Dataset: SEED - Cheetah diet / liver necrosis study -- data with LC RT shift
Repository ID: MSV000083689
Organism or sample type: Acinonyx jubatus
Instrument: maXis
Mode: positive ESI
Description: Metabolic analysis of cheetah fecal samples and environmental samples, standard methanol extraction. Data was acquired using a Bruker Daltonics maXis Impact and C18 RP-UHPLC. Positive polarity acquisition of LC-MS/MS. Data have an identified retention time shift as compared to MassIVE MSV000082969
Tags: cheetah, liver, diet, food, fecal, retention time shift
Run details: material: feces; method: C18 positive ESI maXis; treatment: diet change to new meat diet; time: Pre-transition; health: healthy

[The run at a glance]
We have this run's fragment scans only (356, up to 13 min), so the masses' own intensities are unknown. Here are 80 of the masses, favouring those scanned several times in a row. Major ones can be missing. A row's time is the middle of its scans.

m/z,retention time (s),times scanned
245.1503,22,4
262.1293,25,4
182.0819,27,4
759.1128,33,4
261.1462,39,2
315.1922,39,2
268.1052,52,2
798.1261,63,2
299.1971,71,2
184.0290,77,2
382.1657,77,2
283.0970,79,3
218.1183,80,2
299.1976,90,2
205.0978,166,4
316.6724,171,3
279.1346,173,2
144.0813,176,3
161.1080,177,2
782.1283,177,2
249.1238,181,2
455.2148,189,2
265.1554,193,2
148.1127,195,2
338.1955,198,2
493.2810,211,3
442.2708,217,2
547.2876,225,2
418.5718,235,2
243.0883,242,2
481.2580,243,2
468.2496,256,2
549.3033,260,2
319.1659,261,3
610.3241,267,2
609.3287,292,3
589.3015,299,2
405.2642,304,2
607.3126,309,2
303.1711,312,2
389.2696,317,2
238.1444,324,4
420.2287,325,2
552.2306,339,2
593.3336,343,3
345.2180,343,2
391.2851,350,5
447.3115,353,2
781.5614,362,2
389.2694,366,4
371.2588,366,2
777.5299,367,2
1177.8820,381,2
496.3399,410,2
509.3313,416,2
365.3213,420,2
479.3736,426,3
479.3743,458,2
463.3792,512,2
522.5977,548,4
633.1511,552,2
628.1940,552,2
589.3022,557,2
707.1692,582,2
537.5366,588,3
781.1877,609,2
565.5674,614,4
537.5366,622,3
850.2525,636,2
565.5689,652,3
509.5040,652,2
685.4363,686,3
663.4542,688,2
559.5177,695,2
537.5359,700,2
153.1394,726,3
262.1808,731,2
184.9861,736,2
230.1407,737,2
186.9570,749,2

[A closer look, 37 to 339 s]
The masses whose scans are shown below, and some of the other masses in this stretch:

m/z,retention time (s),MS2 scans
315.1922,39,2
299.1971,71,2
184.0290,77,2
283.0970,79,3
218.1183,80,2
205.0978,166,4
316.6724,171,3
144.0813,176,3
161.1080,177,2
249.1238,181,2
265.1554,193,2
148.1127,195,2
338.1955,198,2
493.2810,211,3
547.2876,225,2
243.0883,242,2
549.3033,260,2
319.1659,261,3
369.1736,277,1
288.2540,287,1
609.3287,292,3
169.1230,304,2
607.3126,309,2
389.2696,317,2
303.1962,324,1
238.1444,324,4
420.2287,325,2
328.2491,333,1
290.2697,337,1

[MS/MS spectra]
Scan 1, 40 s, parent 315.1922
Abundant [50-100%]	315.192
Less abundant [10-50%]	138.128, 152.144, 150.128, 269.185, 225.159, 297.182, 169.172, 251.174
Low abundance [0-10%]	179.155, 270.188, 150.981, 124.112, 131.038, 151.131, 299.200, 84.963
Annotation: C15H27N2O5+; most likely C15H26N2O5 as [M+H]+. No structure assigned. (p = 0.95).
Fragment ions:
  124.112: C8H14N+
  138.128: C9H16N+
  150.128: C10H16N+
  152.144: C10H18N+
  169.172: C10H21N2+
  179.155: C11H19N2+
  269.185: C14H25N2O3+
  297.182: C15H25N2O4+
  315.192: C15H27N2O5+ (precursor)

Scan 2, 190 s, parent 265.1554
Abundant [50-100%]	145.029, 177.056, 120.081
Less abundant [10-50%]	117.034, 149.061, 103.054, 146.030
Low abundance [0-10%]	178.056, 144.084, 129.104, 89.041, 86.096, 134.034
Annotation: Tentative: Feruloylputrescine (C14H20N2O3, [M+H]+), c1(OC)cc(C=CC(=O)NCCCCN)ccc1O, or a close isomer. Belongs to Phenylpropanoids and polyketides / Cinnamic acids and derivatives.
Fragment ions:
  103.054: C8H7+
  117.034: C8H5O+
  145.029: C9H5O2+
  149.061: C9H9O2+
  177.056: C10H9O3+

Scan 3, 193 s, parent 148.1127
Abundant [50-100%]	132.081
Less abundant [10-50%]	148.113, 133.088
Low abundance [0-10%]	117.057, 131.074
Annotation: C10H14N+; most likely C10H13N as [M+H]+. No structure assigned. (p = 0.97).
Ranked candidates for C10H13N [M+H]+:
  Actinidine, Cc1cncc2c1CCC2C, p=0.22
  none of these, p=0.78
Fragment ions:
  132.081: C9H10N+
  148.113: C10H14N+ (precursor)

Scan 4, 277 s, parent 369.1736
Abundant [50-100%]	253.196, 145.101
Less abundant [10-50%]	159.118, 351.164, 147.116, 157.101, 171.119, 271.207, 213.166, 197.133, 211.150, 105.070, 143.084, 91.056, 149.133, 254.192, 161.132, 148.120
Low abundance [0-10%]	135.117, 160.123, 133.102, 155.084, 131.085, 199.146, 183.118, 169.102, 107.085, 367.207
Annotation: C19H28O5S, [M+H]+: dehydroepiandrosterone sulfate or an isomer (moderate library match). CC12CCC3C(CC=C4CC(OS(=O)(=O)O)CCC43C)C1CCC2=O. Class: Lipids and lipid-like molecules > Steroids and steroid derivatives.
Fragment ions:
  105.070: C8H9+
  131.085: C10H11+
  133.102: C10H13+
  145.101: C11H13+
  149.133: C11H17+
  157.101: C12H13+
  159.118: C12H15+
  169.102: C13H13+
  171.119: C13H15+
  183.118: C14H15+
  197.133: C15H17+
  211.150: C16H19+
  213.166: C16H21+
  271.207: C19H27O+
  351.164: C19H27O4S+

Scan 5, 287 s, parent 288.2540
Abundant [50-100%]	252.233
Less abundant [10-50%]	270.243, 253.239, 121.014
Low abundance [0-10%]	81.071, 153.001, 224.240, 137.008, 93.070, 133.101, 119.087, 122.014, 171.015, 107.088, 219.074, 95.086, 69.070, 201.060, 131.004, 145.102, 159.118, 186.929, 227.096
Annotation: C16H34NO3+; most likely C16H33NO3 as [M+H]+. No structure assigned. (p = 0.93).
Fragment ions:
  69.070: C5H9+
  81.071: C6H9+
  93.070: C7H9+
  95.086: C7H11+
  119.087: C9H11+
  133.101: C10H13+
  145.102: C11H13+
  252.233: C16H30NO+
  270.243: C16H32NO2+

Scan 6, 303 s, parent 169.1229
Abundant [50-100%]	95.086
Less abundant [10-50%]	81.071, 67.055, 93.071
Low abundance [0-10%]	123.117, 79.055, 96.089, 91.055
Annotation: C10H17O2+; most likely C10H16O2 as [M+H]+. No structure assigned. (p = 0.96).
Ranked candidates for C10H16O2 [M+H]+:
  3,6-dimethyl-octahydro-1-benzofuran-2-one, CC1CCC2C(C1)OC(=O)C2C, p=0.25
  Iridomyrmecin, CC1CCC2C(C)C(=O)OCC12, p=0.13
  2-[(1R)-4-methylcyclohex-3-en-1-yl]propanoic acid, CC1=CCC(C(C)C(=O)O)CC1, p=0.03
  CC(C)=CCC1CC(C)C(=O)O1 (in silico), p=0.03
  none of these, p=0.56
Fragment ions:
  67.055: C5H7+
  79.055: C6H7+
  81.071: C6H9+
  91.055: C7H7+
  93.071: C7H9+
  95.086: C7H11+
  123.117: C9H15+

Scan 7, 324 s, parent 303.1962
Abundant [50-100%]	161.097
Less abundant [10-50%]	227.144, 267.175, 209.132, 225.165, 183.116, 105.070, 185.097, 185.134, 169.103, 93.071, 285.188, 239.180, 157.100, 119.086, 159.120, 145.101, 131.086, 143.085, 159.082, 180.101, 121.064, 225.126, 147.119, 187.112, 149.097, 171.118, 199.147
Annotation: The ion is C19H27O3+. (p = 1.00).
Fragment ions:
  93.071: C7H9+
  105.070: C8H9+
  119.086: C9H11+
  131.086: C10H11+
  145.101: C11H13+
  149.097: C10H13O+
  159.082: C11H11O+
  161.097: C11H13O+
  171.118: C13H15+
  185.097: C13H13O+
  185.134: C14H17+
  187.112: C13H15O+
  225.165: C17H21+
  227.144: C16H19O+
  239.180: C18H23+
  267.175: C19H23O+
  285.188: C19H25O2+

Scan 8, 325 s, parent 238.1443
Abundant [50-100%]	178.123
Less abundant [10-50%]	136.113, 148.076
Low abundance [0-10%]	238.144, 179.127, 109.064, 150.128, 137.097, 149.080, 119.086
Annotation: C13H20NO3+; most likely C13H19NO3 as [M+H]+. No structure assigned. (p = 0.85).
Fragment ions:
  109.064: C7H9O+
  119.086: C9H11+
  136.113: C9H14N+
  137.097: C9H13O+
  148.076: C9H10NO+
  150.128: C10H16N+
  178.123: C11H16NO+
  238.144: C13H20NO3+ (precursor)

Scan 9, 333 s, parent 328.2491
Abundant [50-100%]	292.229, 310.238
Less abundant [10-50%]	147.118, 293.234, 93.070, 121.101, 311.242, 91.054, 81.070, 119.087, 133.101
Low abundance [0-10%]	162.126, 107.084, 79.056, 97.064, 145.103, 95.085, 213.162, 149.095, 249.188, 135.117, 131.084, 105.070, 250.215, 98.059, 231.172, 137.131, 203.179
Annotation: The ion is C18H34NO4+. (p = 0.99).
Fragment ions:
  79.056: C6H7+
  81.070: C6H9+
  91.054: C7H7+
  93.070: C7H9+
  95.085: C7H11+
  97.064: C6H9O+
  105.070: C8H9+
  119.087: C9H11+
  121.101: C9H13+
  133.101: C10H13+
  135.117: C10H15+
  145.103: C11H13+
  147.118: C11H15+
  203.179: C15H23+
  249.188: C16H25O2+
  292.229: C18H30NO2+
  310.238: C18H32NO3+

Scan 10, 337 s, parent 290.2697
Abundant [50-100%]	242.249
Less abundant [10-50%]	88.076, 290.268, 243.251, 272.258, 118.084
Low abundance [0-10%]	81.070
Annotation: Tentative composition C16H36NO3+. (p = 0.50).
Ranked candidates for C16H36NO3 [M]+:
  dodecyl-hydroxy-bis(2-hydroxyethyl)azanium, CCCCCCCCCCCC[N+](O)(CCO)CCO, p=0.43
  none of these, p=0.57
Fragment ions:
  81.070: C6H9+
  88.076: C4H10NO+
  242.249: C15H32NO+
  272.258: C16H34NO2+
  290.268: C16H36NO3+ (precursor)

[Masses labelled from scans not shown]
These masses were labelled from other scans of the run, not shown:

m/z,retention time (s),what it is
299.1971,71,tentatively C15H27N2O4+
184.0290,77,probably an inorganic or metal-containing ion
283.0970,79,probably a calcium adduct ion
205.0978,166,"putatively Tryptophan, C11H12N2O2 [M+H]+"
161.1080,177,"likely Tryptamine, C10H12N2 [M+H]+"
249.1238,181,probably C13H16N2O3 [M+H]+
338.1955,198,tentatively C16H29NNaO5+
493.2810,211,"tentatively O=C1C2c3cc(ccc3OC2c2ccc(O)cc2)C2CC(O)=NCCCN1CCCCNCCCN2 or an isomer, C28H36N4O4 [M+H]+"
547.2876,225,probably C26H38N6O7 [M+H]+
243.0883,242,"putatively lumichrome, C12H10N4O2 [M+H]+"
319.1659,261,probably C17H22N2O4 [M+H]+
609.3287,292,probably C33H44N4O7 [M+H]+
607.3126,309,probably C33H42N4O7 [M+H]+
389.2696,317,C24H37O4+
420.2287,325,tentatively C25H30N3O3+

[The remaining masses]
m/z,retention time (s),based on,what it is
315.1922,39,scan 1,probably C15H26N2O5 [M+H]+
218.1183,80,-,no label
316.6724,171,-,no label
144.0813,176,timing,probably [M+H-NH3]+ of the molecule that gives 161.1080 (likely Tryptamine)
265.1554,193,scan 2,"tentatively Feruloylputrescine or an isomer, C14H20N2O3 [M+H]+"
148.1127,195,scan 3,probably C10H13N [M+H]+
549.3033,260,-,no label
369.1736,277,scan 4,"tentatively dehydroepiandrosterone sulfate or an isomer, C19H28O5S [M+H]+"
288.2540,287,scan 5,probably C16H33NO3 [M+H]+
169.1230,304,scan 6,probably C10H16O2 [M+H]+
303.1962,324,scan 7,C19H27O3+
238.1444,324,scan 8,probably C13H19NO3 [M+H]+
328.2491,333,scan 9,C18H34NO4+
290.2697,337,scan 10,tentatively C16H36NO3+

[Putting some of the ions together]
- At 177 s, 2 masses probably come from one molecule, likely Tryptamine (C10H12N2): 161.1080 [M+H]+ and 144.0813 [M+H-NH3]+.